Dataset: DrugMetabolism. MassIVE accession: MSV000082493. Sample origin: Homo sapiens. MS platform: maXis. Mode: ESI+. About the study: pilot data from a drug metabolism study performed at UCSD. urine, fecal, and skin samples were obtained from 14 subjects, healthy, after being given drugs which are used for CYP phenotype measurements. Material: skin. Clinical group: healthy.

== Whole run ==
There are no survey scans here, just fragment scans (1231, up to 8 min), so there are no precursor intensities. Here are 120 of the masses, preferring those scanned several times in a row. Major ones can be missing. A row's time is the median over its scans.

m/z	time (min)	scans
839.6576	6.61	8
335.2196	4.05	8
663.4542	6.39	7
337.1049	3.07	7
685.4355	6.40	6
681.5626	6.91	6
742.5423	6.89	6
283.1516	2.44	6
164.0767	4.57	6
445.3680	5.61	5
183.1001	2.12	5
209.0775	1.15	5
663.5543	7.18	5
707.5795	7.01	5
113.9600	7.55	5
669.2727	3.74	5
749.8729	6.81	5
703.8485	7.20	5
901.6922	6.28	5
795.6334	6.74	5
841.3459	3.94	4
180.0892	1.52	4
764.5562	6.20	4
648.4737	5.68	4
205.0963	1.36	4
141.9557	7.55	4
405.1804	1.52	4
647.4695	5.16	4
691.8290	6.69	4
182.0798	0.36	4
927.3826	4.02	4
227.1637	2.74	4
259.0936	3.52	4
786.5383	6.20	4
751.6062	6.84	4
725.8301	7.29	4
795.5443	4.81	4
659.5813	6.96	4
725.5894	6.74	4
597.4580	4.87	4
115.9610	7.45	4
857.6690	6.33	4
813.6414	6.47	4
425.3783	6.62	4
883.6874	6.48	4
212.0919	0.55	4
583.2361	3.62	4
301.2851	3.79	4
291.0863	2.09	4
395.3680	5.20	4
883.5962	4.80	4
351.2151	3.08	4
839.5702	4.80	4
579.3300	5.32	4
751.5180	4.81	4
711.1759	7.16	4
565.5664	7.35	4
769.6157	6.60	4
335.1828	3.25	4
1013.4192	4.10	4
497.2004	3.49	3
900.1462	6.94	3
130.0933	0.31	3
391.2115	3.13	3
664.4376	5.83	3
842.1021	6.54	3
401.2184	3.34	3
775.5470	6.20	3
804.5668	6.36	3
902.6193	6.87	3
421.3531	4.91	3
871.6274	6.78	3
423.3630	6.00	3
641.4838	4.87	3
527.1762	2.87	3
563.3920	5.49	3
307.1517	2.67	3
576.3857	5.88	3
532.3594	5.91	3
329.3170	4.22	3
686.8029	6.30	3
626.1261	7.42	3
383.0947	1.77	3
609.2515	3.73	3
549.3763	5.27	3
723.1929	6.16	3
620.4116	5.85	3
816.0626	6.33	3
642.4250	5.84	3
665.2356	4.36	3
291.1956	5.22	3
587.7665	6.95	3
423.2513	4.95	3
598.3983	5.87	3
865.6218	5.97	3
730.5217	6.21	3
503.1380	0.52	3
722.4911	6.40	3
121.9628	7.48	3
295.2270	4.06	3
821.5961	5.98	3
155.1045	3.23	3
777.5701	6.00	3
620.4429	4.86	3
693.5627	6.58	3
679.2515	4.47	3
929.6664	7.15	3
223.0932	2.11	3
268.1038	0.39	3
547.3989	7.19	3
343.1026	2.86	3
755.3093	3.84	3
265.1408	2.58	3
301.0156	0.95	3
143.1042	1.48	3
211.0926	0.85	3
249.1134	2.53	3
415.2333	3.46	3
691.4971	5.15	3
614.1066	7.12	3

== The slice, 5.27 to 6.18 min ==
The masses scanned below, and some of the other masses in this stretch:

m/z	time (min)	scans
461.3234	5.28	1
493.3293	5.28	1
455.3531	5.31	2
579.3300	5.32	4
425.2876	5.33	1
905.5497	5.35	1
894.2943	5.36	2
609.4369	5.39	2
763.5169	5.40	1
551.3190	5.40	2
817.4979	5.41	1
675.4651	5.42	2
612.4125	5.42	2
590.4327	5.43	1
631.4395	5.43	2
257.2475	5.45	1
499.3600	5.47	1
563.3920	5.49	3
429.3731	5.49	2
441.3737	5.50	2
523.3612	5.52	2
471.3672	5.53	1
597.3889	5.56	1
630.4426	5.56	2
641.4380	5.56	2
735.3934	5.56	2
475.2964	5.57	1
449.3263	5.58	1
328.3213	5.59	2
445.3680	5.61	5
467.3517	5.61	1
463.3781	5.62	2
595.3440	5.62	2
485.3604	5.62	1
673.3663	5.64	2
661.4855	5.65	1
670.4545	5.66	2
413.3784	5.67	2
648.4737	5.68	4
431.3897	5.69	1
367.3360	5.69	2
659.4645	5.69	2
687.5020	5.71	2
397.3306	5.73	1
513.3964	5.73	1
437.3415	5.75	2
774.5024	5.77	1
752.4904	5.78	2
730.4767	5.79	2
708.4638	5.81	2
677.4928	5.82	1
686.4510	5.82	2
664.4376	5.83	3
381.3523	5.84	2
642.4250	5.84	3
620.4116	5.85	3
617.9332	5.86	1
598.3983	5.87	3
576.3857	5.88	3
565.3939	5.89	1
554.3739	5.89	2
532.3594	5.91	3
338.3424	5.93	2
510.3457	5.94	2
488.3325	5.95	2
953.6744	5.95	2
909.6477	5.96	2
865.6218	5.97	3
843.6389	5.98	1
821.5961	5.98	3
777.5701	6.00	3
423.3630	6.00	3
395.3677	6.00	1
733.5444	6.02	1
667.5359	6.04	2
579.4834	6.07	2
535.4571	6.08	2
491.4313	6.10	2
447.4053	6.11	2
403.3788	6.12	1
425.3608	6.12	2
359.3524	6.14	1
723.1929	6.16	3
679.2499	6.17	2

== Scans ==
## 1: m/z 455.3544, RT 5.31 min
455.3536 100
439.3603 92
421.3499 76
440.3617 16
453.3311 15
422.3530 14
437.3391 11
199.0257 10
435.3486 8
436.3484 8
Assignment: Composition C30H47O3+; not identified further. This scan alone may not settle the call.

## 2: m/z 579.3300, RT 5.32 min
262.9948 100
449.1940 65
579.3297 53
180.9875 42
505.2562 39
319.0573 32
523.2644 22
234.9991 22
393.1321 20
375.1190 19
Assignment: Ion formula probably C28H52O10P+. (p = 0.67).
Fragment ions: 180.9875: C4H6O6P+; 393.1321: C16H26O9P+; 449.1940: C20H34O9P+; 505.2562: C24H42O9P+; 523.2644: C24H44O10P+; 579.3297: C28H52O10P+ precursor

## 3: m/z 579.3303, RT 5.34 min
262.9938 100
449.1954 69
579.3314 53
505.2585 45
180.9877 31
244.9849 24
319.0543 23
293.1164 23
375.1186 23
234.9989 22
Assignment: Ion formula probably C28H52O10P+. (p = 0.67).
Fragment ions: 180.9877: C4H6O6P+; 234.9989: C7H8O7P+; 244.9849: C8H6O7P+; 449.1954: C20H34O9P+; 505.2585: C24H42O9P+; 579.3314: C28H52O10P+ precursor

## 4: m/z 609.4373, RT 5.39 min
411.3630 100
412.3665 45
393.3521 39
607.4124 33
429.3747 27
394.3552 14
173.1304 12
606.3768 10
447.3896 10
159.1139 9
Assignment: Ion formula probably C35H61O8+. (p = 0.69).
Fragment ions: 173.1304: C13H17+; 411.3630: C29H47O+; 429.3747: C29H49O2+

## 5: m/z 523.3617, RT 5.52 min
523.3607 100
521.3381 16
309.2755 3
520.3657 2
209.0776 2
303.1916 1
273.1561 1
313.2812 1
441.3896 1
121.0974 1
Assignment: Ion formula probably C28H52NaO7+. This scan alone may not settle the call.

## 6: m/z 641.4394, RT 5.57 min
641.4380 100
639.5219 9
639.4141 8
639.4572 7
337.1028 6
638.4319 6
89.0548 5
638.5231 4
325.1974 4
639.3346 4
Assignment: Ion formula probably C32H65O12+. This spectrum alone may not be enough to confirm it.

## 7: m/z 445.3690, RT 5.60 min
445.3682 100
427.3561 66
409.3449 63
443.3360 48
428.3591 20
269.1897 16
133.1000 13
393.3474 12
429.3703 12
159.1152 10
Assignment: Ion formula probably C29H49O3+. (p = 0.83).
Fragment ions: 133.1000: C10H13+; 159.1152: C12H15+; 409.3449: C29H45O+; 427.3561: C29H47O2+; 445.3682: C29H49O3+ precursor

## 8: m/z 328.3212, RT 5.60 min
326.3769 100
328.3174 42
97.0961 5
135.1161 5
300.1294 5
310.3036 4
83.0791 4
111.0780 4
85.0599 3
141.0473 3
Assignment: Ion formula probably C20H42NO2+. Some main peaks are unassigned, so the spectrum may be mixed.

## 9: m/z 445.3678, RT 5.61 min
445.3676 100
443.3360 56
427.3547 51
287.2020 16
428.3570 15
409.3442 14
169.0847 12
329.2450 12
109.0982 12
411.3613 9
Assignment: Ion formula probably C29H49O3+.

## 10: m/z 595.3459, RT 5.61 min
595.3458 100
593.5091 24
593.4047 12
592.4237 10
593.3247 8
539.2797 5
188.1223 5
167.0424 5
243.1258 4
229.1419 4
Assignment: Ion formula probably C30H52NaO10+. Another ion of the same compound would help confirm this.

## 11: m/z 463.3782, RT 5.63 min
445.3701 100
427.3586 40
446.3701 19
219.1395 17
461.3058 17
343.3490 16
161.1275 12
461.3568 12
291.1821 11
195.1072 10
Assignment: Ion formula probably C29H51O4+. (p = 0.86).
Fragment ions: 427.3586: C29H47O2+; 445.3701: C29H49O3+

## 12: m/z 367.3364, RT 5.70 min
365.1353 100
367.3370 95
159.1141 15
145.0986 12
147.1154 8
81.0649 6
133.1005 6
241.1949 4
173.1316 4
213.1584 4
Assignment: Ion formula probably C27H43+. This scan alone may not settle the call. Some main peaks are unassigned, so the spectrum may be mixed.

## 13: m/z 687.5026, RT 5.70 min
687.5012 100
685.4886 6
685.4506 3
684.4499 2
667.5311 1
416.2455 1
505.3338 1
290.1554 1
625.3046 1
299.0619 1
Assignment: Ion formula probably C36H72NaO10+. Another ion of the same compound would help confirm this.

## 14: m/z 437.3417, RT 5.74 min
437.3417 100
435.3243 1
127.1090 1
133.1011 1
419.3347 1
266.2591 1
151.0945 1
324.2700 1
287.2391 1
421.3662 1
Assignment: Ion formula probably C30H45O2+. This scan alone may not settle the call.

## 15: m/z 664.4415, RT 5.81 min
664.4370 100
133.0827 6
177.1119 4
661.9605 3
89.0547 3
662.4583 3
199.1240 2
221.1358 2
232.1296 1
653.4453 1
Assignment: Ion formula probably C30H66NO14+. This spectrum alone may not be enough to confirm it.

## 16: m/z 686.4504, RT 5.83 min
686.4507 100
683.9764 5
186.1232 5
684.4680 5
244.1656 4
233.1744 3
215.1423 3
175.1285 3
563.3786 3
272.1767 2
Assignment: No annotation.

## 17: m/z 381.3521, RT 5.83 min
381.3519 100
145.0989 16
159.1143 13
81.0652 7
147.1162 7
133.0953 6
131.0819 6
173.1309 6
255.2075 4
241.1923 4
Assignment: Ion formula probably C28H45+. This scan alone may not settle the call.

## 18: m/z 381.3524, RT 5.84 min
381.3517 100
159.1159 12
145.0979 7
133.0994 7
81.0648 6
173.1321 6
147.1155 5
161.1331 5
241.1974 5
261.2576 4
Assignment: Small ions: 173.1321 C13H17+.

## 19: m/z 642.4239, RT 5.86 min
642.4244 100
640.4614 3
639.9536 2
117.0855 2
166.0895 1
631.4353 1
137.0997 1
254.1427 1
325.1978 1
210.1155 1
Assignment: No confident match or formula.

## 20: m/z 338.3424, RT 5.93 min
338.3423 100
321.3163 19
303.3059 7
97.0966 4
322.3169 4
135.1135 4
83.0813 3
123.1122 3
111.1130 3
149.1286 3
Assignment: Likely the lipid FA 22:1 amide (C22H43NO, [M+H]+).

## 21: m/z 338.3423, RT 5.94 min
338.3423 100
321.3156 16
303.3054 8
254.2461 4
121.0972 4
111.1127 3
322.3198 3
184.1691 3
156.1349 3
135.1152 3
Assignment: Likely the lipid FA 22:1 amide (C22H43NO, [M+H]+). (p = 0.77).
Fragment ions: 135.1152: C10H15+; 184.1691: C11H22NO+; 254.2461: C16H32NO+; 303.3054: C22H39+; 321.3156: C22H41O+; 338.3423: C22H44NO+ precursor

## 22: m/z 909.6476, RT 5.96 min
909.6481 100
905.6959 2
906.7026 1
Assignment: Ion formula probably C46H94NaO15+. Another ion of the same compound would help confirm this.

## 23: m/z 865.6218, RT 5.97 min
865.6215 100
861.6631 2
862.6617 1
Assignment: Ion formula probably C44H90NaO14+. Another ion of the same compound would help confirm this.

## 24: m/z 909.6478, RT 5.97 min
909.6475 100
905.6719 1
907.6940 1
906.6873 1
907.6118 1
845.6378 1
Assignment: Ion formula probably C46H94NaO15+. Another ion of the same compound would help confirm this.

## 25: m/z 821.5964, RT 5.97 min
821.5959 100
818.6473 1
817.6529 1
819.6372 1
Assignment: Ion formula probably C42H86NaO13+. Another ion of the same compound would help confirm this.

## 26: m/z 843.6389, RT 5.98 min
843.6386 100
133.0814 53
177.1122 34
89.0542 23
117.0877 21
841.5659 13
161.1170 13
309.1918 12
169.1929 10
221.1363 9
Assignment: Likely formula C44H90O14 ([M+H]+, ion C44H91O14+).

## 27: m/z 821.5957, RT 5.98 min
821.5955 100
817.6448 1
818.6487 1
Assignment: Ion formula probably C42H86NaO13+. Another ion of the same compound would help confirm this.

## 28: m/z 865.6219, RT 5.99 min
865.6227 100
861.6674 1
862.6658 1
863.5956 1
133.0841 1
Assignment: Elutes with scan 26, and the two masses fit one molecule, C44H90O14, as [M+H]+ there and [M+Na]+ here. So this ion is probably C44H90NaO14+.

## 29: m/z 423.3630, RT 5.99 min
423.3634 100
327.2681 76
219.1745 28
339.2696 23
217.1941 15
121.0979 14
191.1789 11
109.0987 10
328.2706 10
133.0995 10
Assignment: Likely formula C30H46O ([M+H]+, ion C30H47O+). (p = 0.84).
Fragment ions: 133.0995: C10H13+; 191.1789: C14H23+; 217.1941: C16H25+; 219.1745: C15H23O+; 327.2681: C23H35O+; 339.2696: C24H35O+; 423.3634: C30H47O+ precursor

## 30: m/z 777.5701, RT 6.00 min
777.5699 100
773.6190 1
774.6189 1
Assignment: Composition C40H82NaO12+; not identified further. Another ion of the same compound would help confirm this.

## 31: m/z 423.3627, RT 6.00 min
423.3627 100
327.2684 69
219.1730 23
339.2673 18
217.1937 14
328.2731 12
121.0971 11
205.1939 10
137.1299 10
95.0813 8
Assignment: Likely formula C30H46O ([M+H]+, ion C30H47O+). (p = 0.84).
Fragment ions: 205.1939: C15H25+; 217.1937: C16H25+; 219.1730: C15H23O+; 327.2684: C23H35O+; 339.2673: C24H35O+; 423.3627: C30H47O+ precursor

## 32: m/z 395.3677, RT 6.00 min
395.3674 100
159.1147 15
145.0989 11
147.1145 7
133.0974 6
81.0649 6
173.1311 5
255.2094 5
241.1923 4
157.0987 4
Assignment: Ion formula probably C29H47+. (p = 0.88). Class: Steroids and steroid derivatives.
Fragment ions: 145.0989: C11H13+; 147.1145: C11H15+; 159.1147: C12H15+; 173.1311: C13H17+; 241.1923: C18H25+; 255.2094: C19H27+; 395.3674: C29H47+ precursor
Possible structures (probability): Ikshusterol, CCC(CCC(C)C1CCC2C3C(O)C=C4CC(O)CCC4(C)C3CCC12C)C(C)C as [M+H-2H2O]+: 19%; Stigmast-4-ene-3,6-diol, CCC(CCC(C)C1CCC2C3CC(O)C4=CC(O)CCC4(C)C3CCC12C)C(C)C as [M+H-2H2O]+: 4%; CCC(CCC(C)C1CCC2C3C=CC4=CC=CCC4(C)C3CCC12C)C(C)C as [M+H]+: 4%; not listed: 73%

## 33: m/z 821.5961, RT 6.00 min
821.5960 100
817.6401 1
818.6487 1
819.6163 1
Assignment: Ion formula probably C42H86NaO13+. Another ion of the same compound would help confirm this.

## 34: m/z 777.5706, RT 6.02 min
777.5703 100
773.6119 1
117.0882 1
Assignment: Composition C40H82NaO12+; not identified further. Another ion of the same compound would help confirm this.

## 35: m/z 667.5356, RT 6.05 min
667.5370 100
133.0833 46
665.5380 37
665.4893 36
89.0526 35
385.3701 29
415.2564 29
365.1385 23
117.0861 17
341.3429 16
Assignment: Ion formula probably C36H75O10+.

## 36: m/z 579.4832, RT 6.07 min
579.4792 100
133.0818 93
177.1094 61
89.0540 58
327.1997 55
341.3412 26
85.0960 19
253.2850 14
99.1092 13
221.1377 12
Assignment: Likely formula C32H66O8 ([M+H]+, ion C32H67O8+). Some main peaks are unassigned, so the spectrum may be mixed.

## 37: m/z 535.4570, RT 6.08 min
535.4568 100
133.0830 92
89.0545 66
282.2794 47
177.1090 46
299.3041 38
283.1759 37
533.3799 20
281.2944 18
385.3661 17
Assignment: Ion formula probably C30H63O7+. This scan alone may not settle the call. Some main peaks are unassigned, so the spectrum may be mixed.

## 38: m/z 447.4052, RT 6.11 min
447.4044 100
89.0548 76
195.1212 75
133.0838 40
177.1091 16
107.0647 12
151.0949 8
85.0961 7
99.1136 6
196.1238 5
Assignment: Likely formula C26H54O5 ([M+H]+, ion C26H55O5+). (p = 0.95).
Fragment ions: 151.0949: C6H15O4+; 195.1212: C8H19O5+; 447.4044: C26H55O5+ precursor
Possible structures for C26H54O5 [M+H]+ (probability): 2-[2-[2-(2-octadecoxyethoxy)ethoxy]ethoxy]ethanol, CCCCCCCCCCCCCCCCCCOCCOCCOCCOCCO: 49%; not listed: 51%

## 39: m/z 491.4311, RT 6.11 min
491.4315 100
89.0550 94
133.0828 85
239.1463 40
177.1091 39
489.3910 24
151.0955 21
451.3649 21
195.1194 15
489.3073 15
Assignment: Likely formula C28H58O6 ([M+H]+, ion C28H59O6+). Some main peaks are unassigned, so the spectrum may be mixed.

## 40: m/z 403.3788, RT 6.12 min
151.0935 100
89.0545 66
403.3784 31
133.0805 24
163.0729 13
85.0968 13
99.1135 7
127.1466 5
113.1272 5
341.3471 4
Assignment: Ion formula probably C24H51O4+. This scan alone may not settle the call. Some main peaks are unassigned, so the spectrum may be mixed.

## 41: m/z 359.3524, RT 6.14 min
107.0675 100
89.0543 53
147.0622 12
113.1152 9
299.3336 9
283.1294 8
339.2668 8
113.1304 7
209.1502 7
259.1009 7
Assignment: Composition C22H47O3+; not identified further. This scan alone may not settle the call. Some main peaks are unassigned, so the spectrum may be mixed.

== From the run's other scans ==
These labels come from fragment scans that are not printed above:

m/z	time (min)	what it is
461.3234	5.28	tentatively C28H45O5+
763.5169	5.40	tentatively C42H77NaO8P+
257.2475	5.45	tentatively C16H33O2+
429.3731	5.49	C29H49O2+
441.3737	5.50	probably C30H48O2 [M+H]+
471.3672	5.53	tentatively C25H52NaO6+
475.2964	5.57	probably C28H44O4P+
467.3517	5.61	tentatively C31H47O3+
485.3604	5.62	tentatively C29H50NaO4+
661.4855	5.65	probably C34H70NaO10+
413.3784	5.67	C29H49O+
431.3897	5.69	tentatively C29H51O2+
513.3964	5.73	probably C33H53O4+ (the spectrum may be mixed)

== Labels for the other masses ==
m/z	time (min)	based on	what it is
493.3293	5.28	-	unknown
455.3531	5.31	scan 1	probably C30H47O3+
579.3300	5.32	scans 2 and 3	tentatively C28H52O10P+
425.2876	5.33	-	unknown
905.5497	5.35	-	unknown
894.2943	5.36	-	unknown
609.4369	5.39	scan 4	tentatively C35H61O8+
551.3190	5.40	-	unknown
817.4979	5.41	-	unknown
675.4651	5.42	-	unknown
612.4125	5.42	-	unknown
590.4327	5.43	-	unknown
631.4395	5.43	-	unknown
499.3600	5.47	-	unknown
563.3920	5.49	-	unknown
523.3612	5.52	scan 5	tentatively C28H52NaO7+
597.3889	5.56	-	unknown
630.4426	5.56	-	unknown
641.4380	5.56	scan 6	tentatively C32H65O12+
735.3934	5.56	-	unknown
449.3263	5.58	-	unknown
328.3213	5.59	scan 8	tentatively C20H42NO2+ (the spectrum may be mixed)
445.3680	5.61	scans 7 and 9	tentatively C29H49O3+
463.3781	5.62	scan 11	tentatively C29H51O4+
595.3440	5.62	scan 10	tentatively C30H52NaO10+
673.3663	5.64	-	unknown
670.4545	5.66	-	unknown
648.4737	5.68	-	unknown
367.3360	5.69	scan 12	tentatively C27H43+ (the spectrum may be mixed)
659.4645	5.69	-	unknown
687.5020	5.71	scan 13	tentatively C36H72NaO10+
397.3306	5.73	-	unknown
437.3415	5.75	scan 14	tentatively C30H45O2+
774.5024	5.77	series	probably a PEG-type polymer or detergent, one of a series 44.026 Da apart in neutral mass
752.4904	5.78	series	probably a PEG-type polymer or detergent, one of a series 44.026 Da apart in neutral mass
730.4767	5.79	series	probably a PEG-type polymer or detergent, one of a series 44.026 Da apart in neutral mass
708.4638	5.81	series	probably a PEG-type polymer or detergent, one of a series 44.026 Da apart in neutral mass
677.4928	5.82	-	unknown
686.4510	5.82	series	probably a PEG-type polymer or detergent, one of a series 44.026 Da apart in neutral mass
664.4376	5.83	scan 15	tentatively C30H66NO14+, in a PEG-type series, so probably a contaminant
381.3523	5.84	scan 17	tentatively C28H45+
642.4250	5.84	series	probably a PEG-type polymer or detergent, one of a series 44.026 Da apart in neutral mass
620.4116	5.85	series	probably a PEG-type polymer or detergent, one of a series 44.026 Da apart in neutral mass
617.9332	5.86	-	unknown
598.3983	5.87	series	probably a PEG-type polymer or detergent, one of a series 44.026 Da apart in neutral mass
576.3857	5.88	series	probably a PEG-type polymer or detergent, one of a series 44.026 Da apart in neutral mass
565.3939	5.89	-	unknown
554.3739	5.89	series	probably a PEG-type polymer or detergent, one of a series 44.026 Da apart in neutral mass
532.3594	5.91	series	probably a PEG-type polymer or detergent, one of a series 44.026 Da apart in neutral mass
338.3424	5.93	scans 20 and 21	likely FA 22:1 amide, C22H43NO [M+H]+, usually a lab contaminant
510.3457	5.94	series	probably a PEG-type polymer or detergent, one of a series 44.026 Da apart in neutral mass
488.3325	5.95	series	probably a PEG-type polymer or detergent, one of a series 44.026 Da apart in neutral mass
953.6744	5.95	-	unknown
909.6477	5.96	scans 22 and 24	tentatively C46H94NaO15+
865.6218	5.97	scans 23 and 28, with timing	probably [M+Na]+ of the molecule that gives 843.6389 (C44H90O14)
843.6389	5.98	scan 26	probably C44H90O14 [M+H]+
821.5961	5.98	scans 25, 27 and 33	tentatively C42H86NaO13+
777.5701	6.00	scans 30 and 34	probably C40H82NaO12+
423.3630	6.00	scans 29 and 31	probably C30H46O [M+H]+
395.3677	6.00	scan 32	tentatively C29H47+
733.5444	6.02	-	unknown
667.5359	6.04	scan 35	tentatively C36H75O10+
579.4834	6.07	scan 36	probably C32H66O8 [M+H]+ (the spectrum may be mixed), in a PEG-type series, so probably a contaminant
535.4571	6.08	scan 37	tentatively C30H63O7+ (the spectrum may be mixed), in a PEG-type series, so probably a contaminant
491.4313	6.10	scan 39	probably C28H58O6 [M+H]+ (the spectrum may be mixed), in a PEG-type series, so probably a contaminant
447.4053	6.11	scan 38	probably C26H54O5 [M+H]+, in a PEG-type series, so probably a contaminant
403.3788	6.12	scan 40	tentatively C24H51O4+ (the spectrum may be mixed), in a PEG-type series, so probably a contaminant
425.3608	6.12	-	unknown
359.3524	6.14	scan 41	probably C22H47O3+ (the spectrum may be mixed), in a PEG-type series, so probably a contaminant
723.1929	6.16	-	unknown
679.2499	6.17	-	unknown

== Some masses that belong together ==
- At 5.98 min, 2 masses probably come from one molecule, C44H90O14: 843.6389 [M+H]+ and 865.6218 [M+Na]+.